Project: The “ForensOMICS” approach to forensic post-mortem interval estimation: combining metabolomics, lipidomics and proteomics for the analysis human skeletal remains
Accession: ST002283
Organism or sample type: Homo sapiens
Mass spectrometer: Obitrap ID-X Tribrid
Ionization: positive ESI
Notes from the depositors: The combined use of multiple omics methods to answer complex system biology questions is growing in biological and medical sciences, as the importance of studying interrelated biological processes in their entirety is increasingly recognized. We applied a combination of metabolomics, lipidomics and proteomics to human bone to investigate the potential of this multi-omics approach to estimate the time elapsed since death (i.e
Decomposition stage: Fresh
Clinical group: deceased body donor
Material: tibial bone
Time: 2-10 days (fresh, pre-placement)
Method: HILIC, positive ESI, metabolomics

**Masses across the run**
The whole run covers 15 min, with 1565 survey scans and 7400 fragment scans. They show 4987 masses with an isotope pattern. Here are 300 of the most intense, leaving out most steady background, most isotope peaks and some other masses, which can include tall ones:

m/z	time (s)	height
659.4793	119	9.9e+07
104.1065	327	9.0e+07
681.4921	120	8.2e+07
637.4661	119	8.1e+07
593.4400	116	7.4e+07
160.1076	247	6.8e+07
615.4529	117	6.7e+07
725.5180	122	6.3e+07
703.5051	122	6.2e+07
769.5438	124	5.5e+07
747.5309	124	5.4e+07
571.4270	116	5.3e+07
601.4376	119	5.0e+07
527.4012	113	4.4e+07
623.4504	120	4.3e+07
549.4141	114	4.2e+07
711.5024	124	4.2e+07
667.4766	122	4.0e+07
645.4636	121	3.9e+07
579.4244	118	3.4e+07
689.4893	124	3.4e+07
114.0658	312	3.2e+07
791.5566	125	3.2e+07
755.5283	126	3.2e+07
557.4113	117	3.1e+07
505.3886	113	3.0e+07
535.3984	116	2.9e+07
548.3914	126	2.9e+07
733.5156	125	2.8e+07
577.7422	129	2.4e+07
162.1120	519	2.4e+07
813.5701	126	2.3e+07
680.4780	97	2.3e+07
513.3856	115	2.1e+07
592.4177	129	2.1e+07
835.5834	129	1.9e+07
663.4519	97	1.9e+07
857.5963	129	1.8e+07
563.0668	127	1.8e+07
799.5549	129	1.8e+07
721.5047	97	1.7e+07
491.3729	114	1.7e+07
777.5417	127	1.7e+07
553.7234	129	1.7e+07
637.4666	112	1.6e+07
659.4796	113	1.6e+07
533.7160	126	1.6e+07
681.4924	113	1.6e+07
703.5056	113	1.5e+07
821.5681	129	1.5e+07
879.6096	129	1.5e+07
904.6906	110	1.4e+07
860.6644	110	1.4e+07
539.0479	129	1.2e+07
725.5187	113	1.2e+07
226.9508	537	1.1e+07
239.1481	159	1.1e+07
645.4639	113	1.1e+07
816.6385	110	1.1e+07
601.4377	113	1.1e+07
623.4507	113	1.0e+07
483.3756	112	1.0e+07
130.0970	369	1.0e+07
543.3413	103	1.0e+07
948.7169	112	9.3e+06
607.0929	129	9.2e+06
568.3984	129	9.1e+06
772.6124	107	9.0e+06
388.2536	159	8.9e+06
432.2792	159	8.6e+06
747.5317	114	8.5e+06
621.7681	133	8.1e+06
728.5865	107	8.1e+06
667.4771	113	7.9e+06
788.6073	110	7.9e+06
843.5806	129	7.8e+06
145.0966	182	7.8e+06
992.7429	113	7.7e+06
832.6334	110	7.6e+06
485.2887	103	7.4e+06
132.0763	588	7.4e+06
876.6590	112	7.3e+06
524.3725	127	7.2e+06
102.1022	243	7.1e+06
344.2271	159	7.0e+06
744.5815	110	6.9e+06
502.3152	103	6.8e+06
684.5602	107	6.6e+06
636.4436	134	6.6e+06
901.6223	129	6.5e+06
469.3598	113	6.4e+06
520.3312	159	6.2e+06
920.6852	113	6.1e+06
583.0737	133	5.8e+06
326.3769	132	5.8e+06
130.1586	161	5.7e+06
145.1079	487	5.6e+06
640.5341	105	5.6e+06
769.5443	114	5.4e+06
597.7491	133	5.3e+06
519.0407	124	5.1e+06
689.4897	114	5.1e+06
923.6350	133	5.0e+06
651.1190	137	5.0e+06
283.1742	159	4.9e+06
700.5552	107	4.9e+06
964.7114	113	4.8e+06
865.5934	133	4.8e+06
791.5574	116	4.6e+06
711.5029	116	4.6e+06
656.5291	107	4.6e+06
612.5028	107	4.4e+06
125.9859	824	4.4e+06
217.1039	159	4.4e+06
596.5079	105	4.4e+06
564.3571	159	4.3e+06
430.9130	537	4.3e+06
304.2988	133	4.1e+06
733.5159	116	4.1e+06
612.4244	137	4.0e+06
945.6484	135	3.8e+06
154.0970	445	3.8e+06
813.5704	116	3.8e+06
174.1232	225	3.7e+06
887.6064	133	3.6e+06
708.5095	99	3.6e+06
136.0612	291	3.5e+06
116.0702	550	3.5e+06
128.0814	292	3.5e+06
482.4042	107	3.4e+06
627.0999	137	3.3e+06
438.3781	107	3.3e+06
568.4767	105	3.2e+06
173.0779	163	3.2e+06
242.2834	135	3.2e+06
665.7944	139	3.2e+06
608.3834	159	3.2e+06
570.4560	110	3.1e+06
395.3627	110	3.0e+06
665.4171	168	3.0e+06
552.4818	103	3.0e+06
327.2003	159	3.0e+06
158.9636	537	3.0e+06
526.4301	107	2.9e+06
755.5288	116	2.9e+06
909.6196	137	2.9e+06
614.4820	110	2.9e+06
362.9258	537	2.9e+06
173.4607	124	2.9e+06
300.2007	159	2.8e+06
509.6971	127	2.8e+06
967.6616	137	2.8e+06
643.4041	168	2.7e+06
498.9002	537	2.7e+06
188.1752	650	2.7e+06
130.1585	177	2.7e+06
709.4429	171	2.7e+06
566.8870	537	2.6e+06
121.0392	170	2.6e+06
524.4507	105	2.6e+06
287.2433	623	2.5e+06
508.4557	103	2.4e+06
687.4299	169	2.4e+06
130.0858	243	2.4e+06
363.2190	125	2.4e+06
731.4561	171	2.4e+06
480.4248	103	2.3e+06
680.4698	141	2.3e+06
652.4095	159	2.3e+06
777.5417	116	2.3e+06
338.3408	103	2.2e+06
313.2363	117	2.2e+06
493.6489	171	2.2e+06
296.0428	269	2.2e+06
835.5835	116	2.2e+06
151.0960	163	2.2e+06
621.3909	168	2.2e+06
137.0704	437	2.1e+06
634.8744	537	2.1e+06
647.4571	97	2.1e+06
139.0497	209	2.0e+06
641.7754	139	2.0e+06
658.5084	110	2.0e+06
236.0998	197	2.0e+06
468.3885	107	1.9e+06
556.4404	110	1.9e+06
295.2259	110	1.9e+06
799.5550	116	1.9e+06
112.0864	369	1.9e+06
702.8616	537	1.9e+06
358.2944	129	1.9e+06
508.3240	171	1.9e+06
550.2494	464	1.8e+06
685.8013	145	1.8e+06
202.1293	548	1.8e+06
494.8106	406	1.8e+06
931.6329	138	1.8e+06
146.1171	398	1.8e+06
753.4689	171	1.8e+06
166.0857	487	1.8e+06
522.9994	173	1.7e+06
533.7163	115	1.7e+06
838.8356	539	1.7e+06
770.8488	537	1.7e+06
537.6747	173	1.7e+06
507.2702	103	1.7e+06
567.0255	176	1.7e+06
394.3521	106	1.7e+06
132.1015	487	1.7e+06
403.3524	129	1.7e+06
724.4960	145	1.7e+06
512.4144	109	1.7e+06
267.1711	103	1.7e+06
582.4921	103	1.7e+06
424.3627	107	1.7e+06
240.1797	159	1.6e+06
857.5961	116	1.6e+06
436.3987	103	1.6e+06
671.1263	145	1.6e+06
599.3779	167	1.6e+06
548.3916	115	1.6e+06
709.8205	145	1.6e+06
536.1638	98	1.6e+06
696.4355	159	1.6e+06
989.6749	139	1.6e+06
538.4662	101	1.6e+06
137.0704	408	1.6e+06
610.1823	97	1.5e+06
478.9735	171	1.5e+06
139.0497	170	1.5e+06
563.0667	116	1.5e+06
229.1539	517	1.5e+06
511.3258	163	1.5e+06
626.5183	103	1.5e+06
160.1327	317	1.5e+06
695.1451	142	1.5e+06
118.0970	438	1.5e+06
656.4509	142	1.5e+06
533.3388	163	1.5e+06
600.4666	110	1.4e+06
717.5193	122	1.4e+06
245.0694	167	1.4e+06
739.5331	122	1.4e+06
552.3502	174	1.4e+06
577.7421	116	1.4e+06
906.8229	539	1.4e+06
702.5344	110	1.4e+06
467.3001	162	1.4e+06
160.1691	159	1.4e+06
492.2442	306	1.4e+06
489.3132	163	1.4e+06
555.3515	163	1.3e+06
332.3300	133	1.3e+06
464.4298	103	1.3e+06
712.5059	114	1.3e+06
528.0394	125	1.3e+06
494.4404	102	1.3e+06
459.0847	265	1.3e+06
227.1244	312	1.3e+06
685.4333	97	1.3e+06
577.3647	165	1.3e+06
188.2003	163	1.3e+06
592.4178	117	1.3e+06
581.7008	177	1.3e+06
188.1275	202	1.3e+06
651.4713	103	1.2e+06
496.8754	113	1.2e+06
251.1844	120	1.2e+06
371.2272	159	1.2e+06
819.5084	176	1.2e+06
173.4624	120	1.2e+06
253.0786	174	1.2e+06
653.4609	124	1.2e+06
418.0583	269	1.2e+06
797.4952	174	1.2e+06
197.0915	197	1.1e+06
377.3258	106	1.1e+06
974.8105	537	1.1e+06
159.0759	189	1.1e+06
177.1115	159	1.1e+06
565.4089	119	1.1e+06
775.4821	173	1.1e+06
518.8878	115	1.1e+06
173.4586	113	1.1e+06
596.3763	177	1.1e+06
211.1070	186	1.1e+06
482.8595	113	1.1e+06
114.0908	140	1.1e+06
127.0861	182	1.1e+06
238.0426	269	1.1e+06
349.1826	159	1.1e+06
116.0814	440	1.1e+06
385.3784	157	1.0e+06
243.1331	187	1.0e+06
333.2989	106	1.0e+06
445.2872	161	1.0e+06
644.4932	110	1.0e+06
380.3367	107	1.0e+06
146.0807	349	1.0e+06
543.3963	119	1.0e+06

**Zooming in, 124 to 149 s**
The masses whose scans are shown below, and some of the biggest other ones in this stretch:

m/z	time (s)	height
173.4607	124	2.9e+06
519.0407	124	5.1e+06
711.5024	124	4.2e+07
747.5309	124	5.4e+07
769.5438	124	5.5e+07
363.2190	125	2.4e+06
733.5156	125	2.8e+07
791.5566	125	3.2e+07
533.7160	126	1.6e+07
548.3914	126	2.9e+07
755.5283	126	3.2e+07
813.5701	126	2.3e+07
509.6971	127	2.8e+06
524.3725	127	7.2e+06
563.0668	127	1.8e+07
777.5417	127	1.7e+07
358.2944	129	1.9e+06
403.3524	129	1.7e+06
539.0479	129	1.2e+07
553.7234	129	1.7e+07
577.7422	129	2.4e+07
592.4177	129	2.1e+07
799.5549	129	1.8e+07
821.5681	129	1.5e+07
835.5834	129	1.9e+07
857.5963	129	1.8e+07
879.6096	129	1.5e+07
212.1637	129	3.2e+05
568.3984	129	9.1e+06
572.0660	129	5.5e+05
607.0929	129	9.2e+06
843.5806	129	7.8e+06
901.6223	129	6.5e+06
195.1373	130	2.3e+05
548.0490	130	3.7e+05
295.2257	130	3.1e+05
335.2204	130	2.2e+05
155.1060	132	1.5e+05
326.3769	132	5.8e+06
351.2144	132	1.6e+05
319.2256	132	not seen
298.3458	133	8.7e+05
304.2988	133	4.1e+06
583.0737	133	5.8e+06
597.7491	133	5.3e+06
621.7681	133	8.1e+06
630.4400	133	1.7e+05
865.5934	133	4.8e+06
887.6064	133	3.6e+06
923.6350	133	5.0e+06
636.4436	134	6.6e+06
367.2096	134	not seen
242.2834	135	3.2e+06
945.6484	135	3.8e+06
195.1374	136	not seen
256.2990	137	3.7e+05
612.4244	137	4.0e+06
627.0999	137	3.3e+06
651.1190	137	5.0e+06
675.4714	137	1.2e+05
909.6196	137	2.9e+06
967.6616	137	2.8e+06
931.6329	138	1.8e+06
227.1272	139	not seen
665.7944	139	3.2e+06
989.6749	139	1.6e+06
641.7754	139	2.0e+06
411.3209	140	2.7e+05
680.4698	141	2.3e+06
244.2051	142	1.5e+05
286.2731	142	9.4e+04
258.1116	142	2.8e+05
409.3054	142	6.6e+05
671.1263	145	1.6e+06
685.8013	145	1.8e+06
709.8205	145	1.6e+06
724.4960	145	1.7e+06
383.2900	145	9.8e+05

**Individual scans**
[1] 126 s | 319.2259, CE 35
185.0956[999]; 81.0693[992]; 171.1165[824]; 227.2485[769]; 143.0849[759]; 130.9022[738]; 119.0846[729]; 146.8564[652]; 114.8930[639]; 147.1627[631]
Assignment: Tentative composition C20H31O3+. Much of the strong signal is not assigned to this ion.

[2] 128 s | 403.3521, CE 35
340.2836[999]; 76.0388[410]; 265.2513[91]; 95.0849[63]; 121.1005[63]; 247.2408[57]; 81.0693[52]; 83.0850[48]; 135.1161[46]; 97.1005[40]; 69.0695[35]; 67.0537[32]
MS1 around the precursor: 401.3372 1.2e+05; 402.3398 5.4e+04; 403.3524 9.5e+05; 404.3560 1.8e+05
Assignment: Tentative formulas, best first: C22H47N2O4+ 0.49. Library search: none.

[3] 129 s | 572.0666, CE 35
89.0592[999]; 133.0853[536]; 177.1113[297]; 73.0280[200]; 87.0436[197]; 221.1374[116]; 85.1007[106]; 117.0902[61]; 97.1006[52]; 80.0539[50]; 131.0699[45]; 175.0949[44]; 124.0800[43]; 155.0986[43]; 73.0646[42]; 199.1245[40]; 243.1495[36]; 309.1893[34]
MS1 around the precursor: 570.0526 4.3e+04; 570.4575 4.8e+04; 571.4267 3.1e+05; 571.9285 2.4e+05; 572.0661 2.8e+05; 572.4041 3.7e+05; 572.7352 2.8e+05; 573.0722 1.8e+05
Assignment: Likely multiply charged ion. This ion alone may not settle the call. Confidence 0.90. The spectrum may be mixed.

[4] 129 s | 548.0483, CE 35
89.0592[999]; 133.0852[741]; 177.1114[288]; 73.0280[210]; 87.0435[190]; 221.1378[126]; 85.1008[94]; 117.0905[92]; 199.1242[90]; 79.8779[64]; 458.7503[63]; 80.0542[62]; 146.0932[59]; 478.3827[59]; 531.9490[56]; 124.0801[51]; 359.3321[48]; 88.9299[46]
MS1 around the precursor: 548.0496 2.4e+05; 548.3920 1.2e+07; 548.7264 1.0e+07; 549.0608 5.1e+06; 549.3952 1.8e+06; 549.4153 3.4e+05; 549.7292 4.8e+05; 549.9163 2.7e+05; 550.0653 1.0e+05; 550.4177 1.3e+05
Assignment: No formula scored well. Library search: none. The spectrum may be mixed.

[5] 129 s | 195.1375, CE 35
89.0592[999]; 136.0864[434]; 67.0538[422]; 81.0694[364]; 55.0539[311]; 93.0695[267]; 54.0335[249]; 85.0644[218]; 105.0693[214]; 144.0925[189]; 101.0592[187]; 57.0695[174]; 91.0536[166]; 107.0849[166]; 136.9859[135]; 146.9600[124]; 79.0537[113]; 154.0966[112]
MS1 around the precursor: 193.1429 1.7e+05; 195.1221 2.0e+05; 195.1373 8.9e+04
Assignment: C12H19O2+; most likely C12H18O2 as [M+H]+. No structure assigned. Confidence 0.79. The spectrum may be mixed.
Annotated peaks: 55.0539: C4H7+ loss of C8H12O2 | 57.0695: C4H9+ loss of C8H10O2 | 67.0538: C5H7+ loss of C7H12O2 | 79.0537: C6H7+ loss of C6H12O2 | 81.0694: C6H9+ loss of C6H10O2 | 85.0644: C5H9O+ loss of C7H10O | 91.0536: C7H7+ loss of C5H12O2 | 93.0695: C7H9+ loss of C5H10O2 | 101.0592: C5H9O2+ loss of C7H10 | 105.0693: C8H9+ loss of C4H10O2 | 107.0849: C8H11+ loss of C4H8O2 | 144.0925: C11H12+•

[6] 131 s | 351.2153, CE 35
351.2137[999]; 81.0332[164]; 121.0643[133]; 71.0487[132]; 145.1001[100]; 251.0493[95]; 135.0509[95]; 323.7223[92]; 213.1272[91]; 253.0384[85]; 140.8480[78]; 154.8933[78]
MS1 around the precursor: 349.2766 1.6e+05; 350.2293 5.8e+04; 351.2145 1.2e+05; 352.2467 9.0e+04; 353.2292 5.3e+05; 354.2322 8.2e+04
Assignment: A weak lead: FA 20:5;O3, C20H30O5, [M+H]+.

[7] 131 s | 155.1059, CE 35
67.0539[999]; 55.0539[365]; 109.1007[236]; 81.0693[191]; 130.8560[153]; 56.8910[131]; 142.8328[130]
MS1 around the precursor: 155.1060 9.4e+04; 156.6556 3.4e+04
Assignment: C9H15O2+; most likely C9H14O2 as [M+H]+. No structure assigned. Confidence 0.85.
Annotated peaks: 55.0539: C4H7+ loss of C5H8O2 | 67.0539: C5H7+ loss of C4H8O2 | 81.0693: C6H9+ loss of C3H6O2 | 109.1007: C8H13+ loss of CH2O2

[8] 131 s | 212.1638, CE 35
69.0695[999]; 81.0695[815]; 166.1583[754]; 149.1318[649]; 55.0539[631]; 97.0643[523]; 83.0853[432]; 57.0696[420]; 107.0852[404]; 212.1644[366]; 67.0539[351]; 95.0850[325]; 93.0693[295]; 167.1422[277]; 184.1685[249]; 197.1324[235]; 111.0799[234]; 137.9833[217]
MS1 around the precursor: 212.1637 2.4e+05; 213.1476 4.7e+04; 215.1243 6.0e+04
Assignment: Comes out with scan 5, and the two masses fit one molecule, C12H18O2, as [M+H]+ there and [M+NH4]+ here. That would make the ion C12H22NO2+.
Annotated peaks: 55.0539: C4H7+ loss of C8H15NO2 | 57.0696: C4H9+ loss of C8H13NO2 | 67.0539: C5H7+ loss of C7H15NO2 | 69.0695: C5H9+ loss of C7H13NO2 | 81.0695: C6H9+ loss of C6H13NO2 | 83.0853: C6H11+ loss of C6H11NO2 | 93.0693: C7H9+ loss of C5H13NO2 | 95.0850: C7H11+ loss of C5H11NO2 | 97.0643: C6H9O+ loss of C6H13NO | 107.0852: C8H11+ loss of C4H11NO2 | 111.0799: C7H11O+ loss of C5H11NO | 149.1318: C11H17+ loss of CH5NO2 | 166.1583: C11H20N+ loss of CH2O2 | 167.1422: C11H19O+ loss of CH3NO | 184.1685: C11H22NO+ loss of CO | 212.1644: C12H22NO2+ precursor

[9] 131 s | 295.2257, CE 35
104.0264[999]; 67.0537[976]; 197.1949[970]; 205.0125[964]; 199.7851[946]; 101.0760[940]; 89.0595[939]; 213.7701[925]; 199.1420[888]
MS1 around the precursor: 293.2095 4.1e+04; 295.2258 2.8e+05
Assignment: Tentative composition C18H31O3+. Much of the strong signal is not assigned to this ion.

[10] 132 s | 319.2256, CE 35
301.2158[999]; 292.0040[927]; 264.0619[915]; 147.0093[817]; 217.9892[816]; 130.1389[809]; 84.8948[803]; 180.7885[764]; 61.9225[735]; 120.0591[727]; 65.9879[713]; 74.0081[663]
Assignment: Tentative composition C20H31O3+. Much of the strong signal is not assigned to this ion.

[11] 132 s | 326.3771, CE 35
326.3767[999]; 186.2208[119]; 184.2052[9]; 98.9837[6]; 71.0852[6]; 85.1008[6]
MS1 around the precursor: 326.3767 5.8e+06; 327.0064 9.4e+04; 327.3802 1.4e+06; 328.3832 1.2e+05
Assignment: The ion is C22H48N+. Confidence 1.00.
Annotated peaks: 71.0852: C5H11+ | 85.1008: C6H13+ | 184.2052: C12H26N+ loss of C10H22 | 186.2208: C12H28N+ loss of C10H20 | 326.3767: C22H48N+ precursor

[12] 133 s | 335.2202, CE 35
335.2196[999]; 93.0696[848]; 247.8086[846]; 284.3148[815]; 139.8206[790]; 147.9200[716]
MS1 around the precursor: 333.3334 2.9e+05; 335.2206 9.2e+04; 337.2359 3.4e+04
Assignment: Tentative composition C20H31O4+. Much of the strong signal is not assigned to this ion.

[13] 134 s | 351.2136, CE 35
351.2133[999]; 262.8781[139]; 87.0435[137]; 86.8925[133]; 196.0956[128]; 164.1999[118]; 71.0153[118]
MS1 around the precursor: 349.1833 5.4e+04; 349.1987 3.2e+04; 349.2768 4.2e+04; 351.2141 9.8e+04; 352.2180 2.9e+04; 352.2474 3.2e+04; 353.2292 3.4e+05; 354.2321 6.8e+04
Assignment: The ion is C18H32NaO5+. This ion alone may not settle the call.

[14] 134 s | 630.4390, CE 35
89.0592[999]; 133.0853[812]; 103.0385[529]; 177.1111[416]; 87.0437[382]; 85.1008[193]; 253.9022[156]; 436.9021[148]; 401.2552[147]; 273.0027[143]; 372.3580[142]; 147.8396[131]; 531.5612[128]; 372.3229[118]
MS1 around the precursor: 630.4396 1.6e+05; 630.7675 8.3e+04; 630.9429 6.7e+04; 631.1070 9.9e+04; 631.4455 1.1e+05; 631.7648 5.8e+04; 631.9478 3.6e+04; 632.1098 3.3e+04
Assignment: No formula scored well. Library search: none.

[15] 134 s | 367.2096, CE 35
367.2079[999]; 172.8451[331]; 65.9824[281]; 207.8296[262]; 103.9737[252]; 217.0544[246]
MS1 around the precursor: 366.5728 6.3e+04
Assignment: Tentative composition C20H31O6+. A better scan would help confirm this.

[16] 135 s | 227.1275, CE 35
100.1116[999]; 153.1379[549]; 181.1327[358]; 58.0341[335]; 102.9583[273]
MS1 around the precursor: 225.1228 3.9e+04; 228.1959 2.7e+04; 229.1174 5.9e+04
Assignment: The ion is C12H19O4+. A better scan would help confirm this. Much of the strong signal is not assigned to this ion.

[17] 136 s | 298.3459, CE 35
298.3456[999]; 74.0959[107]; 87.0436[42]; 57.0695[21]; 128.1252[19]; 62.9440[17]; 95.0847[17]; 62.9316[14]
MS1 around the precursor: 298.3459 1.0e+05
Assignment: Likely Ethyl-hexadecyl-dimethylammonium, CCCCCCCCCCCCCCCC[N+](C)(C)CC or a close isomer (C20H44N, [M]+). Confidence 0.76.
Annotated peaks: 57.0695: C4H9+ | 74.0959: C4H12N+ | 298.3456: C20H44N+ precursor

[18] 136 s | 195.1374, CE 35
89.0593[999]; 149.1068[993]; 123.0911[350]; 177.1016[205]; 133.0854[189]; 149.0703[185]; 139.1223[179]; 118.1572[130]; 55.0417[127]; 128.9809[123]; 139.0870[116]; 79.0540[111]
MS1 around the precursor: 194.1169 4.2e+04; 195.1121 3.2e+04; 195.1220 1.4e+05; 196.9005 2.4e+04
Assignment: C12H19O2+; most likely C12H18O2 as [M+H]+. No structure assigned. Much of the strong signal is not assigned to this ion.

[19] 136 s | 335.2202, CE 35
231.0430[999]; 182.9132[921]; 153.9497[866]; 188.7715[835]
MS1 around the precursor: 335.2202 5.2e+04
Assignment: Tentative composition C20H31O4+. Much of the strong signal is not assigned to this ion.

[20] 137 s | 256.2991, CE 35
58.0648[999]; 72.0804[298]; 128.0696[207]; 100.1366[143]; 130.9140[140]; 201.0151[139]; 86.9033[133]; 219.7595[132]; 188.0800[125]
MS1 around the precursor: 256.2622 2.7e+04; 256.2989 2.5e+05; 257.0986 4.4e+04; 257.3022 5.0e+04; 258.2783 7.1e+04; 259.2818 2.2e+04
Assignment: Likely Trimethyltetradecylammonium, CCCCCCCCCCCCCC[N+](C)(C)C or a close isomer (C17H38N, [M]+). A better scan would help confirm this. Confidence 0.88.
Annotated peaks: 58.0648: C3H8N+ loss of C14H30 | 72.0804: C4H10N+ loss of C13H28

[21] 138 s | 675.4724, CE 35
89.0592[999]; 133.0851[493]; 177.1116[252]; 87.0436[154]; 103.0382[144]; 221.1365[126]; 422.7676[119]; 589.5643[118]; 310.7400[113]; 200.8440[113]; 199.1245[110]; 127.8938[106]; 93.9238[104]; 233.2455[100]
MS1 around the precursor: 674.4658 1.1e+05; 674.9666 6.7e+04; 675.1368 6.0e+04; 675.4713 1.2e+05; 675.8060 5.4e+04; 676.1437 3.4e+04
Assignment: No formula scored well. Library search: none. The spectrum may be mixed.

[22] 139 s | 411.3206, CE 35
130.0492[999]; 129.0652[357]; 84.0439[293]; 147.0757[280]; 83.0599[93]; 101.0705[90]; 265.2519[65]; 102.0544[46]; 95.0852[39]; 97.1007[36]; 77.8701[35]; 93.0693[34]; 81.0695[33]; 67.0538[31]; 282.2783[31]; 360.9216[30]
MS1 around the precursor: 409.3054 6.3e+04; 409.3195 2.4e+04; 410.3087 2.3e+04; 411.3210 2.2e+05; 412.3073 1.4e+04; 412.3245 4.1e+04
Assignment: C23H43N2O4+; most likely C23H42N2O4 as [M+H]+. No structure assigned. Confidence 0.98.
Annotated peaks: 83.0599: C4H7N2+ | 84.0439: C4H6NO+ | 101.0705: C4H9N2O+ | 102.0544: C4H8NO2+ | 129.0652: C5H9N2O2+ | 130.0492: C5H8NO3+ | 147.0757: C5H11N2O3+ | 265.2519: C18H33O+ loss of C5H10N2O3

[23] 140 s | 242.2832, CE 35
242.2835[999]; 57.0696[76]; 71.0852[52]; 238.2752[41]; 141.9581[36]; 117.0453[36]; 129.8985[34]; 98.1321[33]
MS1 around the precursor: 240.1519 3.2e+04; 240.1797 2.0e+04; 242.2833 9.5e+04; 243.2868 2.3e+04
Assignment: The ion is C16H36N+.

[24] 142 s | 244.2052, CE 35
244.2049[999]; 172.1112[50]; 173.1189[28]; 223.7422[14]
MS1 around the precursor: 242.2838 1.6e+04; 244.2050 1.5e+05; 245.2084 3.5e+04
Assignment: The ion is C17H26N+. Confidence 0.99.
Annotated peaks: 172.1112: C12H14N+ loss of C5H12 | 173.1189: C12H15N+• | 244.2049: C17H26N+ precursor

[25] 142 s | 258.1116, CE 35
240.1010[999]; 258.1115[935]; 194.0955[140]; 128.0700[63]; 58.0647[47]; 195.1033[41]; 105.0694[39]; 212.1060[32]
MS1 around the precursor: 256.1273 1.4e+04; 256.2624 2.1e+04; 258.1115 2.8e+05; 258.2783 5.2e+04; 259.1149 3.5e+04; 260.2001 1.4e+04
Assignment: C15H16NO3+; most likely C15H15NO3 as [M+H]+. No structure assigned. Confidence 0.89.
Annotated peaks: 58.0647: C3H8N+ | 128.0700: C6H10NO2+ loss of C9H6O | 194.0955: C14H12N+ loss of CH2O2 + H2O | 240.1010: C15H14NO2+ loss of H2O | 258.1115: C15H16NO3+ precursor
Ranked candidates for C15H15NO3 [M+H]+: 2-[4-[hydroxy(pyridin-2-yl)methyl]phenyl]propanoic acid, CC(C(=O)O)c1ccc(C(O)c2ccccn2)cc1: 13% | 3-Hydroxymethylmefenamic acid, Cc1c(CO)cccc1Nc1ccccc1C(=O)O: 7% | other: 80%

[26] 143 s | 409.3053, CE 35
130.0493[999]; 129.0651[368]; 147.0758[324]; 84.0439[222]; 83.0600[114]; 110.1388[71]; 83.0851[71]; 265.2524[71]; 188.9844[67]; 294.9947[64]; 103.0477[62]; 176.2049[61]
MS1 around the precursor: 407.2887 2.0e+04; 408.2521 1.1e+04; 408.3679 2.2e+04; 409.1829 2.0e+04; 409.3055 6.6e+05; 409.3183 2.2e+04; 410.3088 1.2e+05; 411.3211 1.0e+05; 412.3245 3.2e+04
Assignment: A weak lead: FA 18:2 amide of glutamine, C23H40N2O4, [M+H]+. Confidence 0.52.
Annotated peaks: 83.0600: C4H7N2+ | 83.0851: C6H11+ | 84.0439: C4H6NO+ | 129.0651: C5H9N2O2+ | 130.0493: C5H8NO3+ | 147.0758: C5H11N2O3+

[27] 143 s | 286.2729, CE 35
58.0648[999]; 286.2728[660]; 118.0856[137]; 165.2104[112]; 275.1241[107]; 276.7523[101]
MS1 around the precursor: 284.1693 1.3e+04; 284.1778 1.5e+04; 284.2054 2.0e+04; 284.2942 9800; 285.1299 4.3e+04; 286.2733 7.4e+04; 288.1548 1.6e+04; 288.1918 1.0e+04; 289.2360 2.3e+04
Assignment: The ion is C17H36NO2+. Confidence 0.99.
Annotated peaks: 58.0648: C3H8N+ | 118.0856: C5H12NO2+ loss of C12H24 | 286.2728: C17H36NO2+ precursor
Ranked candidates for C17H35NO2 [M+H]+: 3-aminopropyl tetradecanoate, CCCCCCCCCCCCCC(=O)OCCCN: 14% | other: 86%

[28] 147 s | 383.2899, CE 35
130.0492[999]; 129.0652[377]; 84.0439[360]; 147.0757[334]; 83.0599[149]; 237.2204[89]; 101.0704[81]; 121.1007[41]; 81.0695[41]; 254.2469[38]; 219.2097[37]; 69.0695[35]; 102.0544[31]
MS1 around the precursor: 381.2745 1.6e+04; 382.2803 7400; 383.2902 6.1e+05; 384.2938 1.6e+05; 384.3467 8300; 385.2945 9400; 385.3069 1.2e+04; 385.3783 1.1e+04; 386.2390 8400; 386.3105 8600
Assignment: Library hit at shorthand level: FA 16:1 amide of glutamine | C21H38N2O4 | [M+H]+.
Annotated peaks: 81.0695: C6H9+ | 83.0599: C4H7N2+ | 84.0439: C4H6NO+ | 101.0704: C4H9N2O+ | 102.0544: C4H8NO2+ | 121.1007: C9H13+ | 129.0652: C5H9N2O2+ | 130.0492: C5H8NO3+ | 147.0757: C5H11N2O3+ | 219.2097: C16H27+ loss of C5H12N2O4 | 237.2204: C16H29O+ loss of C5H10N2O3 | 254.2469: C16H32NO+ loss of C5H7NO3

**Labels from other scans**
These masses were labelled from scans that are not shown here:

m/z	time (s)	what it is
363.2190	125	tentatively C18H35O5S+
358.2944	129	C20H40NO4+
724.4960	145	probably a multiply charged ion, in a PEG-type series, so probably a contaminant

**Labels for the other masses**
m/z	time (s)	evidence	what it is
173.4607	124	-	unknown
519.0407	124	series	probably an ethoxylated polymer, one of a series with steps of C2H4O
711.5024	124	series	probably an ethoxylated polymer, one of a series with steps of C2H4O
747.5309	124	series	probably an ethoxylated polymer, one of a series with steps of C2H4O
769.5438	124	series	probably an ethoxylated polymer, one of a series with steps of C2H4O
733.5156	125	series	probably an ethoxylated polymer, one of a series with steps of C2H4O
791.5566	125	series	probably an ethoxylated polymer, one of a series with steps of C2H4O
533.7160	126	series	probably an ethoxylated polymer, one of a series with steps of C2H4O
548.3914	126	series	probably an ethoxylated polymer, one of a series with steps of C2H4O
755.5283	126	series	probably an ethoxylated polymer, one of a series with steps of C2H4O
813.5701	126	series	probably an ethoxylated polymer, one of a series with steps of C2H4O
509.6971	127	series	probably an ethoxylated polymer, one of a series with steps of C2H4O
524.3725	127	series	probably an ethoxylated polymer, one of a series with steps of C2H4O
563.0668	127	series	probably an ethoxylated polymer, one of a series with steps of C2H4O
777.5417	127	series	probably an ethoxylated polymer, one of a series with steps of C2H4O
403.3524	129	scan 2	unknown
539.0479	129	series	probably an ethoxylated polymer, one of a series with steps of C2H4O
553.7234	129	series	probably an ethoxylated polymer, one of a series with steps of C2H4O
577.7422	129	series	probably an ethoxylated polymer, one of a series with steps of C2H4O
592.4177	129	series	probably an ethoxylated polymer, one of a series with steps of C2H4O
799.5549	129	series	probably an ethoxylated polymer, one of a series with steps of C2H4O
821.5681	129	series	probably an ethoxylated polymer, one of a series with steps of C2H4O
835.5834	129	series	probably an ethoxylated polymer, one of a series with steps of C2H4O
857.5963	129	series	probably an ethoxylated polymer, one of a series with steps of C2H4O
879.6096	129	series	probably an ethoxylated polymer, one of a series with steps of C2H4O
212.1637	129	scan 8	C12H22NO2+
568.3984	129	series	probably an ethoxylated polymer, one of a series with steps of C2H4O
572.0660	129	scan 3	probably a multiply charged ion
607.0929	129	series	probably an ethoxylated polymer, one of a series with steps of C2H4O
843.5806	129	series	probably an ethoxylated polymer, one of a series with steps of C2H4O
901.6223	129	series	probably an ethoxylated polymer, one of a series with steps of C2H4O
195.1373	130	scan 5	probably C12H18O2 [M+H]+ (the spectrum may be mixed)
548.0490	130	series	probably an ethoxylated polymer, one of a series with steps of C2H4O
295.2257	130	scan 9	tentatively C18H31O3+ (the spectrum may be mixed)
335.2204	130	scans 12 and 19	tentatively C20H31O4+ (the spectrum may be mixed)
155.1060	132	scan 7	probably C9H14O2 [M+H]+
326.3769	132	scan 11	C22H48N+
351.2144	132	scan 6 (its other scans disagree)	tentatively FA 20:5;O3, C20H30O5 [M+H]+
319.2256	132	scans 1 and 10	tentatively C20H31O3+ (the spectrum may be mixed) (not in the survey scan, so doubtful)
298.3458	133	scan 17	likely Ethyl-hexadecyl-dimethylammonium or an isomer, C20H44N [M]+, usually a lab contaminant
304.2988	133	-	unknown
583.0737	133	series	probably an ethoxylated polymer, one of a series with steps of C2H4O
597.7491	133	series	probably an ethoxylated polymer, one of a series with steps of C2H4O
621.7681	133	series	probably an ethoxylated polymer, one of a series with steps of C2H4O
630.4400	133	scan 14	unknown
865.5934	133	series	probably an ethoxylated polymer, one of a series with steps of C2H4O
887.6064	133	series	probably an ethoxylated polymer, one of a series with steps of C2H4O
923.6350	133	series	probably an ethoxylated polymer, one of a series with steps of C2H4O
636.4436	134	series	probably an ethoxylated polymer, one of a series with steps of C2H4O
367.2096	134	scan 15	tentatively C20H31O6+ (not in the survey scan, so doubtful)
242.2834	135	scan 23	probably C16H36N+
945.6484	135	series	probably an ethoxylated polymer, one of a series with steps of C2H4O
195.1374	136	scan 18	probably C12H18O2 [M+H]+ (the spectrum may be mixed) (not in the survey scan, so doubtful)
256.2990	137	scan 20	likely Trimethyltetradecylammonium or an isomer, C17H38N [M]+, usually a lab contaminant
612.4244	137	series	probably an ethoxylated polymer, one of a series with steps of C2H4O
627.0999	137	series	probably an ethoxylated polymer, one of a series with steps of C2H4O
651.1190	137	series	probably an ethoxylated polymer, one of a series with steps of C2H4O
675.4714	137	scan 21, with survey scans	probably an isotope peak of 675.1357
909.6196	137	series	probably an ethoxylated polymer, one of a series with steps of C2H4O
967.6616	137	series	probably an ethoxylated polymer, one of a series with steps of C2H4O
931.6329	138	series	probably an ethoxylated polymer, one of a series with steps of C2H4O
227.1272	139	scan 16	probably C12H19O4+ (the spectrum may be mixed) (not in the survey scan, so doubtful)
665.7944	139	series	probably an ethoxylated polymer, one of a series with steps of C2H4O
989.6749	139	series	probably an ethoxylated polymer, one of a series with steps of C2H4O
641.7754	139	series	probably an ethoxylated polymer, one of a series with steps of C2H4O
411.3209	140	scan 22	probably C23H42N2O4 [M+H]+
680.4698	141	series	probably an ethoxylated polymer, one of a series with steps of C2H4O
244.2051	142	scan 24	C17H26N+
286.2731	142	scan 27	C17H36NO2+
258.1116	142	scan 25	probably C15H15NO3 [M+H]+
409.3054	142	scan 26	tentatively FA 18:2 amide of glutamine, C23H40N2O4 [M+H]+
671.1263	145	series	probably an ethoxylated polymer, one of a series with steps of C2H4O
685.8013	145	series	probably an ethoxylated polymer, one of a series with steps of C2H4O
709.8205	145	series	probably an ethoxylated polymer, one of a series with steps of C2H4O
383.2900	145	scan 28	putatively FA 16:1 amide of glutamine, C21H38N2O4 [M+H]+